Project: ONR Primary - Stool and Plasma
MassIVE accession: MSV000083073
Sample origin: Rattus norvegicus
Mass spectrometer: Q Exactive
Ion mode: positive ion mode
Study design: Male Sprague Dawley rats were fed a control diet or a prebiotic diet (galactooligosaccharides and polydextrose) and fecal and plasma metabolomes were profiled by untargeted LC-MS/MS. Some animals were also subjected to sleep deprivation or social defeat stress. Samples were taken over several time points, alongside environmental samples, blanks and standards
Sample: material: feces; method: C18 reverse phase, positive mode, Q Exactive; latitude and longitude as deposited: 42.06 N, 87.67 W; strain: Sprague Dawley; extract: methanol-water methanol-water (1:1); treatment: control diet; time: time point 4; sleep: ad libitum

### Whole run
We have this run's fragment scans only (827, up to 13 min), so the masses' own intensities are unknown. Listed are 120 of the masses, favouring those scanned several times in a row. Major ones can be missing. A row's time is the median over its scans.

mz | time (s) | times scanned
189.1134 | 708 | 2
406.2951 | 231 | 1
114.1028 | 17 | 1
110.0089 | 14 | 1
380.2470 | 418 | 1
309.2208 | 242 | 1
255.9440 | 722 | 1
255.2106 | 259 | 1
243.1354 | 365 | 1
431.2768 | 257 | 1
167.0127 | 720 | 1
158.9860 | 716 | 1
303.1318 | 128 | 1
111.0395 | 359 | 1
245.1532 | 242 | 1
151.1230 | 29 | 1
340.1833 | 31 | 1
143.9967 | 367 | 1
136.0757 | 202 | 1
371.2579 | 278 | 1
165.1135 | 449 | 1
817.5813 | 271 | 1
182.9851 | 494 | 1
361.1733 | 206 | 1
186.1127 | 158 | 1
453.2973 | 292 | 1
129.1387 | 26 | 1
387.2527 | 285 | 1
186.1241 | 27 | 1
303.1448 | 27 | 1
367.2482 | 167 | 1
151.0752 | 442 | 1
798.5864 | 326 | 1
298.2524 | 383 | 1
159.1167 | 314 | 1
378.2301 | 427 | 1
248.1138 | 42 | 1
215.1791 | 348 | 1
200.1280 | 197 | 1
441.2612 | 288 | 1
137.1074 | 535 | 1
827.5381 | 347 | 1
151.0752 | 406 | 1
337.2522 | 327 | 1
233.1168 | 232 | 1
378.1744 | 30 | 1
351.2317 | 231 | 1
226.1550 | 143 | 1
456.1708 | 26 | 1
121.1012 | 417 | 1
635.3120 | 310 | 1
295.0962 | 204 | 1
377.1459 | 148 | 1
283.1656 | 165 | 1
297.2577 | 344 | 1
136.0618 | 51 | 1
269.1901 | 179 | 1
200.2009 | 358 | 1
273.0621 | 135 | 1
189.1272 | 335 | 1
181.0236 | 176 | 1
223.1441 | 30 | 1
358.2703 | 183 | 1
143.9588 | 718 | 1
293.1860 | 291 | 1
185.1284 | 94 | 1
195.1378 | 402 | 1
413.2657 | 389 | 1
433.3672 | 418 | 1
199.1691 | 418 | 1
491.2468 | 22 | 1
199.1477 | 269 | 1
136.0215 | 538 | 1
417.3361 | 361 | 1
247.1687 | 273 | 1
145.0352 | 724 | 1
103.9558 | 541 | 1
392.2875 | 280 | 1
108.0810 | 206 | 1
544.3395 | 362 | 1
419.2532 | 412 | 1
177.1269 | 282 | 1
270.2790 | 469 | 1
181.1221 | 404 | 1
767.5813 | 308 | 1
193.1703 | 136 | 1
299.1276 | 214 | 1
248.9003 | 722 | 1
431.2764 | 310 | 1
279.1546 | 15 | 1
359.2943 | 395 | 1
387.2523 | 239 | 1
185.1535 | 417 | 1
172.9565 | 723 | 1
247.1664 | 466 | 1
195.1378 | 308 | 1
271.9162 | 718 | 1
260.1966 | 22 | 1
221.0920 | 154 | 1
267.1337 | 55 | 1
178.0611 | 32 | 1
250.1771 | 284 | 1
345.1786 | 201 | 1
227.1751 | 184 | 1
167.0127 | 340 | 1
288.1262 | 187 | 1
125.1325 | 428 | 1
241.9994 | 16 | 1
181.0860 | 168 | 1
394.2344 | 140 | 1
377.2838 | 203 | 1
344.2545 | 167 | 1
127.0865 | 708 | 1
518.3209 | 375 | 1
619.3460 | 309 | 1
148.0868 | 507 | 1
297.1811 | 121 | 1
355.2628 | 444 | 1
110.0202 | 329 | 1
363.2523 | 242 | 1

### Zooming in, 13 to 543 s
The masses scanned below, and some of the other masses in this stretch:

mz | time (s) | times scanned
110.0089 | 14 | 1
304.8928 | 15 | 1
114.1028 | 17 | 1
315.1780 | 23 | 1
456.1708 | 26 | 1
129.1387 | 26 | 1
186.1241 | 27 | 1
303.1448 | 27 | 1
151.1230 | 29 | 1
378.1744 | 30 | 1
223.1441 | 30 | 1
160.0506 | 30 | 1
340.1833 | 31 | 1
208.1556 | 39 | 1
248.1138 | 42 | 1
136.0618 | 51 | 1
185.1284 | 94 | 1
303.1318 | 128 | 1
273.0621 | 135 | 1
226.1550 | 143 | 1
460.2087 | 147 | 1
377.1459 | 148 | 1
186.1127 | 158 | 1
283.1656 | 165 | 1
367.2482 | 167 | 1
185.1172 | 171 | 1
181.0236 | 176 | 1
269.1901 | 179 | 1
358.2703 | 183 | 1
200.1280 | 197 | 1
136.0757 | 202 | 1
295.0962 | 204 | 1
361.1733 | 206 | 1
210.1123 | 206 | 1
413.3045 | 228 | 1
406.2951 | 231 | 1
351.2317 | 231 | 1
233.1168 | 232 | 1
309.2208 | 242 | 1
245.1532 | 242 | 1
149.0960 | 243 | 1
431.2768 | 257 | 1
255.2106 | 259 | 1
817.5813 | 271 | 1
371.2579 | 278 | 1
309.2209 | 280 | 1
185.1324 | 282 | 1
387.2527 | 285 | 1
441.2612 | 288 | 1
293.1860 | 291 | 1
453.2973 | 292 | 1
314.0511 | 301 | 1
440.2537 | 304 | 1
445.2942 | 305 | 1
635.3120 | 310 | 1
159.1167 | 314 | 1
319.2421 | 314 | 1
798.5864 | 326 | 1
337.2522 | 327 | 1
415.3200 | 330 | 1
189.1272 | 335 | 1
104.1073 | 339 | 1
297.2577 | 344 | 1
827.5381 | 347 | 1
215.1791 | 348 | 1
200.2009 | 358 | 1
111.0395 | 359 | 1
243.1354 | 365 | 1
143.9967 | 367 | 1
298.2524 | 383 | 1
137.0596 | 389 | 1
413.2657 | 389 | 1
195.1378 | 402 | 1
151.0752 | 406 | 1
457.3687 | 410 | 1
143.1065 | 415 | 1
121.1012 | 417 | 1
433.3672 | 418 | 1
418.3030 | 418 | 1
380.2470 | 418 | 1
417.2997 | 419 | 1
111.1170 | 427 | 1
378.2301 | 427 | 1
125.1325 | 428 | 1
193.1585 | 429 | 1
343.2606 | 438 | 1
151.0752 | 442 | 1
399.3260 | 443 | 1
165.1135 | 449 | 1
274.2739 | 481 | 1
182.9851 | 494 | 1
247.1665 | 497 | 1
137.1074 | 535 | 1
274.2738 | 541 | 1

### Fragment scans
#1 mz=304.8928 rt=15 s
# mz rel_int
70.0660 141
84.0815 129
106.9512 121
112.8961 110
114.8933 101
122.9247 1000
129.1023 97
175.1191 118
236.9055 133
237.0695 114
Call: Formula: undetermined. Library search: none.

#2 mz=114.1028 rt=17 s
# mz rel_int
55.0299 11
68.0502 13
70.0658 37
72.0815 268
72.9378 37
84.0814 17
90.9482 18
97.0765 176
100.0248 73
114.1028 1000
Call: C5H12N3+; most likely C5H11N3 as [M+H]+. No structure assigned.
Structure candidates for C5H11N3 [M+H]+, most likely first: pyrrolidine-1-carboximidamide, N=C(N)N1CCCC1, p=0.22; other, p=0.78
Assigned peaks: 55.0299: C2H3N2+; 68.0502: C4H6N+; 70.0658: C4H8N+; 72.0815: C4H10N+; 97.0765: C5H9N2+; 114.1028: precursor

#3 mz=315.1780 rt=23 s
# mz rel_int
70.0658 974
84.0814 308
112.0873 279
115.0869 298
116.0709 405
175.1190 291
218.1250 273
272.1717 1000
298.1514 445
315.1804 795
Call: Neutral losses: NH3 to 298.1514. By mass alone: 116.0709 C5H10NO2+, 115.0869 C5H11N2O+, 112.0873 C5H10N3+, 84.0814 C5H10N+. Formula: undetermined. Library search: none.

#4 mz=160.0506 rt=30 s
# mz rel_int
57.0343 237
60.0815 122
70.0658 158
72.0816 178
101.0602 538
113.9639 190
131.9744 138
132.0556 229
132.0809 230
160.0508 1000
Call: Neutral losses: CO to 132.0556. By mass alone: 132.0556 C7H6N3+. Formula: undetermined. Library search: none.

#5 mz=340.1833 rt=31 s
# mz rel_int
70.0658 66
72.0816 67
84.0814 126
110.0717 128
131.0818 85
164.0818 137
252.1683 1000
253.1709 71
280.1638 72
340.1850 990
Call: By mass alone: 131.0818 C5H11N2O2+, 110.0717 C5H8N3+, 84.0814 C5H10N+. Formula: undetermined. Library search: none.

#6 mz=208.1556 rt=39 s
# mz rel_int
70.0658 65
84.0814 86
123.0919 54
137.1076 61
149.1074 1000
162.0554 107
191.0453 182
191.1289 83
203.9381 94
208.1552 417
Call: C10H18N5+; most likely C10H17N5 as [M+H]+. No structure assigned.
Structure candidates for C10H17N5 [M+H]+, most likely first: 2-[4-(pyridin-2-ylamino)butyl]guanidine, NC(N)=NCCCCNc1ccccn1, p=0.16; Cc1cc(N)nc(CCCN=C(N)N)c1 (in silico), p=0.03; other, p=0.81
Assigned peaks: 70.0658: C4H8N+; 84.0814: C5H10N+; 123.0919: C7H11N2+; 137.1076: C8H13N2+; 149.1074: C9H13N2+; 191.1289: C10H15N4+; 208.1552: precursor

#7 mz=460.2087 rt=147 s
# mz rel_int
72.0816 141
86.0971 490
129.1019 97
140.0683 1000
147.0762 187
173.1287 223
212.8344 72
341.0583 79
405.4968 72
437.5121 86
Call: By mass alone: 173.1287 C8H17N2O2+, 147.0762 C5H11N2O3+, 86.0971 C5H12N+. Ranked ion formulas (unconfirmed): C24H26N7O3+, score 0.11. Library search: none.

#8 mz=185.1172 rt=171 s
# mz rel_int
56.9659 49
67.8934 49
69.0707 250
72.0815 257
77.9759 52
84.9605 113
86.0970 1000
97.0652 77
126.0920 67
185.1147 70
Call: By mass alone: 126.0920 C7H12NO+, 97.0652 C6H9O+. Formula: undetermined. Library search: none.

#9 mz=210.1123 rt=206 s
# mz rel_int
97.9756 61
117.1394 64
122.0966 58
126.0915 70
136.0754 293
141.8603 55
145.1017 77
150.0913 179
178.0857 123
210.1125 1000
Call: C11H16NO3+; most likely C11H15NO3 as [M+H]+. No structure assigned.
Assigned peaks: 122.0966: C8H12N+; 126.0915: C7H12NO+; 136.0754: C8H10NO+; 150.0913: C9H12NO+; 178.0857: C10H12NO2+; 210.1125: precursor

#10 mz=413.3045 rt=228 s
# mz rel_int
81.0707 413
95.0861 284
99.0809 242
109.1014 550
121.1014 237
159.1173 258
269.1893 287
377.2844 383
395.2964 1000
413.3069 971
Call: Ion formula C27H41O3+; adduct and structure open.
Structure candidates, most likely first: Calcipotriol, C=C1C(=CC=C2CCCC3(C)C2CCC3C(C)C=CC(O)C2CC2)CC(O)CC1O as [M+H]+, p=0.11; CC(C)(O)CCC(O)C(C)(O)C1CCC2=C3C=CC4CC(O)C(O)CC4(C)C3CCC21C as [M+H-2H2O]+, p=0.05; CC(C)(O)CC=CC(C)(O)C1CCC2(O)C3=CCC4CC(O)C(O)CC4(C)C3CCC12C as [M+H-2H2O]+, p=0.04; other, p=0.80
Assigned peaks: 81.0707: C6H9+; 95.0861: C7H11+; 99.0809: C6H11O+; 109.1014: C8H13+; 121.1014: C9H13+; 159.1173: C12H15+; 377.2844: C27H37O+; 413.3069: precursor

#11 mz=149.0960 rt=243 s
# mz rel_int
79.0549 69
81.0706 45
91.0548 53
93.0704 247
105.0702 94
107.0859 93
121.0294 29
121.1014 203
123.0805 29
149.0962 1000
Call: C10H13O+; most likely C10H12O as [M+H]+. No structure assigned.
Structure candidates for C10H12O [M+H]+, most likely first: Mesitaldehyde, Cc1cc(C)c(C=O)c(C)c1, p=0.05; Cuminaldehyde, CC(C)c1ccc(C=O)cc1, p=0.03; 2,4,5-trimethylbenzaldehyde, Cc1cc(C)c(C=O)cc1C, p=0.03; other, p=0.89
Assigned peaks: 79.0549: C6H7+; 81.0706: C6H9+; 91.0548: C7H7+; 93.0704: C7H9+; 105.0702: C8H9+; 107.0859: C8H11+; 121.1014: C9H13+; 123.0805: C8H11O+; 149.0962: precursor

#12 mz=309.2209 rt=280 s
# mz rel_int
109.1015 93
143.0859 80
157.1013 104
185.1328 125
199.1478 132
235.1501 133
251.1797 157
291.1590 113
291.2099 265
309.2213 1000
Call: Best ion formula, uncertain: C22H29O+.
Assigned peaks: 109.1015: C8H13+; 143.0859: C11H11+; 157.1013: C12H13+; 185.1328: C14H17+; 199.1478: C15H19+; 251.1797: C19H23+; 309.2213: precursor

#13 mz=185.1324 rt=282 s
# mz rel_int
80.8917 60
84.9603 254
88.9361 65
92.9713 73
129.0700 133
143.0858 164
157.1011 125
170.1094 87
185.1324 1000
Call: Ion formula C14H17+; adduct and structure open.
Assigned peaks: 129.0700: C10H9+; 143.0858: C11H11+; 157.1011: C12H13+; 170.1094: C13H14+•; 185.1324: precursor

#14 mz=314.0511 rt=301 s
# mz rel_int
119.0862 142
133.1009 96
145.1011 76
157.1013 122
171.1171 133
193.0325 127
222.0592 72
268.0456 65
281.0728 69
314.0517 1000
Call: Best ion formula, uncertain: C13H16NO4S2+. This scan alone may not settle the call.
Structure candidates for C13H15NO4S2 [M+H]+, most likely first: Rentiapril, O=C(O)C1CSC(c2ccccc2O)N1C(=O)CCS, p=0.18; other, p=0.82
Assigned peaks: 119.0862: C9H11+; 133.1009: C10H13+; 145.1011: C11H13+; 157.1013: C12H13+; 171.1171: C13H15+; 193.0325: C10H9O2S+; 222.0592: C11H12NO2S+; 268.0456: C12H14NO2S2+; 281.0728: C13H15NO4S+•; 314.0517: precursor

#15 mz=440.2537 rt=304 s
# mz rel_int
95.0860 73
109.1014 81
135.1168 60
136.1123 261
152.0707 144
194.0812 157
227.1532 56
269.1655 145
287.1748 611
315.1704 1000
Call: Best ion formula, uncertain: C25H34N3O4+. Another ion of the same compound would help confirm this.
Assigned peaks: 95.0860: C7H11+; 109.1014: C8H13+; 135.1168: C10H15+; 136.1123: C9H14N+; 152.0707: C8H10NO2+; 194.0812: C10H12NO3+; 269.1655: C17H21N2O+; 315.1704: C18H23N2O3+

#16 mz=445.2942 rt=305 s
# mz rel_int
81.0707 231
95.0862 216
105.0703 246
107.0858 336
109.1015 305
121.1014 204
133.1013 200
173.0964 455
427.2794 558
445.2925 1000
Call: By mass alone: 133.1013 C10H13+, 121.1014 C9H13+, 109.1015 C8H13+, 107.0858 C8H11+, 105.0703 C8H9+, 95.0862 C7H11+. Formula: undetermined. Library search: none.

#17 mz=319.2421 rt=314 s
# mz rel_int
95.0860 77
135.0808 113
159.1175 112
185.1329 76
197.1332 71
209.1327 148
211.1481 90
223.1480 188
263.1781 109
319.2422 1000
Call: Best ion formula, uncertain: C24H31+.
Assigned peaks: 95.0860: C7H11+; 159.1175: C12H15+; 185.1329: C14H17+; 197.1332: C15H17+; 209.1327: C16H17+; 211.1481: C16H19+; 223.1480: C17H19+; 319.2422: precursor

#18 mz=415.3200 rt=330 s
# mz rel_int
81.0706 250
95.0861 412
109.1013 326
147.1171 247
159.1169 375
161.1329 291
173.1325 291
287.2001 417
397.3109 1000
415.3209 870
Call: Likely trihydroxycholestanoic acid, CC(CCCC(C)C1CCC2C3C(O)CC4CC(O)CCC4(C)C3CC(O)C12C)C(=O)O or a close isomer (C27H46O5, [M+H-2H2O]+). Class: Steroids and steroid derivatives.
Structure candidates for C27H46O5 [M+H-2H2O]+, most likely first: trihydroxycholestanoic acid, CC(CCCC(C)C1CCC2C3C(O)CC4CC(O)CCC4(C)C3CC(O)C12C)C(=O)O, p=0.20; CC(CCCC(C)C1CC(O)C2C3C(O)CC4CC(O)CCC4(C)C3CCC12C)C(=O)O, p=0.06; CCC1C(O)C2C(CC(O)C3(C)C(C(C)CC(C)C(=O)O)CCC23)C2(C)CCC(O)CC12, p=0.04; other, p=0.70
Assigned peaks: 81.0706: C6H9+; 95.0861: C7H11+; 109.1013: C8H13+; 147.1171: C11H15+; 159.1169: C12H15+; 161.1329: C12H17+; 173.1325: C13H17+; 287.2001: C19H27O2+; 397.3109: C27H41O2+; 415.3209: precursor

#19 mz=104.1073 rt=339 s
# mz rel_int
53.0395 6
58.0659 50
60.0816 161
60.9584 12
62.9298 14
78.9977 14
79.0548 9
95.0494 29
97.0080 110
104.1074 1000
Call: [M]+ of C5H14NO, probably Choline, C[N+](C)(C)CCO. Class: Organonitrogen compounds.
Structure candidates for C5H14NO [M]+, most likely first: Choline, C[N+](C)(C)CCO, p=0.81; other, p=0.19
Assigned peaks: 58.0659: C3H8N+ dimethyliminium; 60.0816: C3H10N+ protonated trimethylamine; 104.1074: precursor

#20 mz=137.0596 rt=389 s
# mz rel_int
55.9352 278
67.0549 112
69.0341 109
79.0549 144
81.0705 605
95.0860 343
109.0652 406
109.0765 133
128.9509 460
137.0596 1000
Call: Ion formula C8H9O2+; adduct and structure open.

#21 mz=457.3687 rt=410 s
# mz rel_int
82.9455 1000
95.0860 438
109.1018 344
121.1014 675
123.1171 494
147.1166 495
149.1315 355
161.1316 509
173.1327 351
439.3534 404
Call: C30H49O3+; most likely C30H48O3 as [M+H]+. No structure assigned. This scan alone may not settle the call.
Assigned peaks: 95.0860: C7H11+; 109.1018: C8H13+; 121.1014: C9H13+; 123.1171: C9H15+; 147.1166: C11H15+; 173.1327: C13H17+

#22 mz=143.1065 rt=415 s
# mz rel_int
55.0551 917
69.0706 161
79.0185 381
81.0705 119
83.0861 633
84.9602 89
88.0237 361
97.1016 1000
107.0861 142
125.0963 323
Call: C8H15O2+; most likely C8H14O2 as [M+H]+. No structure assigned.
Assigned peaks: 55.0551: C4H7+; 69.0706: C5H9+; 81.0705: C6H9+; 83.0861: C6H11+; 97.1016: C7H13+; 107.0861: C8H11+; 125.0963: C8H13O+

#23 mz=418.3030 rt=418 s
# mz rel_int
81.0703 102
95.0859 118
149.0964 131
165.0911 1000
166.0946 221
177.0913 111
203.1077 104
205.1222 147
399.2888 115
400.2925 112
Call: C26H41O4+; most likely C26H40O4 as [M+H]+. No structure assigned. What was isolated is the M+1 isotope of that ion.

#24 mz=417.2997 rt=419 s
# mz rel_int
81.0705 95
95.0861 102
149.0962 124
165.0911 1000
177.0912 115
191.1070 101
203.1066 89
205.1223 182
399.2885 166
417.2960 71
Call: Ion formula C26H41O4+; adduct and structure open. Class: Prenol lipids.
Assigned peaks: 81.0705: C6H9+; 95.0861: C7H11+; 149.0962: C10H13O+; 165.0911: C10H13O2+; 177.0912: C11H13O2+; 191.1070: C12H15O2+; 203.1066: C13H15O2+; 205.1223: C13H17O2+; 417.2960: precursor

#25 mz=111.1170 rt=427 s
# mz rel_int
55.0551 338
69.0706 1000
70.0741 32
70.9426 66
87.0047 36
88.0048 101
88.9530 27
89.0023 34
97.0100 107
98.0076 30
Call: Ion formula C8H15+; adduct and structure open.
Assigned peaks: 55.0551: C4H7+; 69.0706: C5H9+

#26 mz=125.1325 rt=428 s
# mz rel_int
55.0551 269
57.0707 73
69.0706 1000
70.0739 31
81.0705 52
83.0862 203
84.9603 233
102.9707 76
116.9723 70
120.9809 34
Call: Ion formula C9H17+; adduct and structure open.
Assigned peaks: 55.0551: C4H7+; 57.0707: C4H9+; 69.0706: C5H9+; 81.0705: C6H9+; 83.0862: C6H11+

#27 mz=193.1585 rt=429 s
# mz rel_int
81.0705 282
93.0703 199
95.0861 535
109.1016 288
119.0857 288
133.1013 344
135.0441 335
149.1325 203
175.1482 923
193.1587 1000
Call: Ion formula C13H21O+; adduct and structure open.
Assigned peaks: 81.0705: C6H9+; 93.0703: C7H9+; 95.0861: C7H11+; 109.1016: C8H13+; 119.0857: C9H11+; 133.1013: C10H13+; 149.1325: C11H17+; 175.1482: C13H19+; 193.1587: precursor

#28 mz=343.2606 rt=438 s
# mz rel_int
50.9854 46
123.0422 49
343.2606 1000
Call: C21H36NaO2+; most likely C21H36O2 as [M+Na]+. No structure assigned. Another ion of the same compound would help confirm this.
Assigned peaks: 123.0422: C5H8NaO2+; 343.2606: precursor

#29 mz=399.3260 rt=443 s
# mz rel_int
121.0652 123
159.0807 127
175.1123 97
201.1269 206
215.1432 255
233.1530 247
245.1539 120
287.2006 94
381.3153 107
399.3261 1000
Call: Best ion formula, uncertain: C27H43O2+.
Structure candidates for C27H42O2 [M+H]+, most likely first: CC(C)CCCC(C)C1CCC2C3=C(CCC21C)C1(C)CCC(O)CC1=CC3=O, p=0.14; other, p=0.86
Assigned peaks: 121.0652: C8H9O+; 159.0807: C11H11O+; 175.1123: C12H15O+; 201.1269: C14H17O+; 215.1432: C15H19O+; 245.1539: C16H21O2+; 287.2006: C19H27O2+; 381.3153: C27H41O+; 399.3261: precursor

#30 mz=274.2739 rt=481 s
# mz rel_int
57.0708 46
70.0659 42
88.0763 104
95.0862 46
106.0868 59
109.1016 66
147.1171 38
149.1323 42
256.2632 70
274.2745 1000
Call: Ion formula C16H36NO2+; adduct and structure open. Class: Fatty Acyls.
Assigned peaks: 57.0708: C4H9+; 95.0862: C7H11+; 109.1016: C8H13+; 149.1323: C11H17+; 256.2632: C16H34NO+; 274.2745: precursor

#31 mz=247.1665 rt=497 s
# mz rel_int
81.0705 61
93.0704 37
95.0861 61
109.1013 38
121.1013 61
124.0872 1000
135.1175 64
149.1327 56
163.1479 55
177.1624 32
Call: Ion formula C12H19N6+; adduct and structure open.
Assigned peaks: 81.0705: C6H9+; 95.0861: C7H11+; 124.0872: C6H10N3+

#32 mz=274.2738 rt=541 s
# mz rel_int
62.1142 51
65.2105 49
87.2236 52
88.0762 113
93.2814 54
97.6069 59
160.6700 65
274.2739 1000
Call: Ion formula C16H36NO2+; adduct and structure open. This scan alone may not settle the call.

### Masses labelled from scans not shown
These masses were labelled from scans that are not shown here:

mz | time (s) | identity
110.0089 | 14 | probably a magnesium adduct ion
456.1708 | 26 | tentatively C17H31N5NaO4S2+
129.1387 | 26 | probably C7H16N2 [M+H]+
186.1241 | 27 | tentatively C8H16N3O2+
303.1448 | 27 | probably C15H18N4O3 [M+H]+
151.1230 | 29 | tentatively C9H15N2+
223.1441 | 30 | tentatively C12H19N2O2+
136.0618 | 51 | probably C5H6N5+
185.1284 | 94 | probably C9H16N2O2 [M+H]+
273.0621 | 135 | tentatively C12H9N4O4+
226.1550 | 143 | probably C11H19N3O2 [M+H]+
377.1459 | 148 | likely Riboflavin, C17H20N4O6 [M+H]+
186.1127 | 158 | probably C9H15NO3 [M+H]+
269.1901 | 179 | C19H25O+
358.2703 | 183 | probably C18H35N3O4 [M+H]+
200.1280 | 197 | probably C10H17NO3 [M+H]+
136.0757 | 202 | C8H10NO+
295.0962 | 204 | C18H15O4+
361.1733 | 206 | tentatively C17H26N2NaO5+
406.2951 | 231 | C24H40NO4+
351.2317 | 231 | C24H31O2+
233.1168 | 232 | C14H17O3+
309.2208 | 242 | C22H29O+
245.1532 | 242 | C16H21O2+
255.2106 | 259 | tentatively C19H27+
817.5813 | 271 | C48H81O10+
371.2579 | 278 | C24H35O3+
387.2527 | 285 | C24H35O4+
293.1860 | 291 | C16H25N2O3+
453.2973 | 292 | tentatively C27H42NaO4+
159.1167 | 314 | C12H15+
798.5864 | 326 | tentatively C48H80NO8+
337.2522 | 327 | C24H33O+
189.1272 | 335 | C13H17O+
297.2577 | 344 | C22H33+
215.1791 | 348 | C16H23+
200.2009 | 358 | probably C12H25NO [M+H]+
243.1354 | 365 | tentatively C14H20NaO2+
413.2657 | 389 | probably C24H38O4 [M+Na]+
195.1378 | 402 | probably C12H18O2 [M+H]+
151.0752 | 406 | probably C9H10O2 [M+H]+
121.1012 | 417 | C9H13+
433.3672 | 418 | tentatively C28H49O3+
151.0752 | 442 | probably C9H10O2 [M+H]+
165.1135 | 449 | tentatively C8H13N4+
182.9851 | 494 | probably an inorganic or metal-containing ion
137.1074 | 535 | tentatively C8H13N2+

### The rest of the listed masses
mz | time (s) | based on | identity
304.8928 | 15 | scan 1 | unlabelled
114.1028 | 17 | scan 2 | probably C5H11N3 [M+H]+
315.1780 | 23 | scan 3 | unlabelled
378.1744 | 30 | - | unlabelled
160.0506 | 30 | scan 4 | unlabelled
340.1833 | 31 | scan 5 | unlabelled
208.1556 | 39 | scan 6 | probably C10H17N5 [M+H]+
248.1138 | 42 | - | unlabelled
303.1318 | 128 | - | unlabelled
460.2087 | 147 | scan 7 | unlabelled
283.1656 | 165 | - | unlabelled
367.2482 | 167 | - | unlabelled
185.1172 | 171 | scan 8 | unlabelled
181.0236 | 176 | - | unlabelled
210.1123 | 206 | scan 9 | probably C11H15NO3 [M+H]+
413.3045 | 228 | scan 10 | C27H41O3+
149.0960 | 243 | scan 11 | probably C10H12O [M+H]+
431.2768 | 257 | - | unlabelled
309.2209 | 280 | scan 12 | tentatively C22H29O+
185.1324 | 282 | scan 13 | C14H17+
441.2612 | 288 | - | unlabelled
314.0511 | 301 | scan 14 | tentatively C13H16NO4S2+
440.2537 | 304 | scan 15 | tentatively C25H34N3O4+
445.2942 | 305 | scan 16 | unlabelled
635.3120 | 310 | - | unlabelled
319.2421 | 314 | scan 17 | tentatively C24H31+
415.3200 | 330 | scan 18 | likely trihydroxycholestanoic acid or an isomer, C27H46O5 [M+H-2H2O]+
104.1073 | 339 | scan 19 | likely Choline, C5H14NO [M]+
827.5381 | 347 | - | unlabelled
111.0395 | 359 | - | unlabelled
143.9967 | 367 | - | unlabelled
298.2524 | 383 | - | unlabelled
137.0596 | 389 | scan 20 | probably C8H9O2+
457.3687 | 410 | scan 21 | probably C30H48O3 [M+H]+
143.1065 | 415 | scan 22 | probably C8H14O2 [M+H]+
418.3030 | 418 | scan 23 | perhaps an isotope peak of C26H41O4+
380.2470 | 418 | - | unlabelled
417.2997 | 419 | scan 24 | C26H41O4+
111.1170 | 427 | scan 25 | C8H15+
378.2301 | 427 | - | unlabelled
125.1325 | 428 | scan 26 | C9H17+
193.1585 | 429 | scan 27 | C13H21O+
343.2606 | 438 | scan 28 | probably C21H36O2 [M+Na]+
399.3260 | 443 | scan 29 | tentatively C27H43O2+
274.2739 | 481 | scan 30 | C16H36NO2+
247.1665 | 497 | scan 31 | C12H19N6+
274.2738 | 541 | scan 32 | probably C16H36NO2+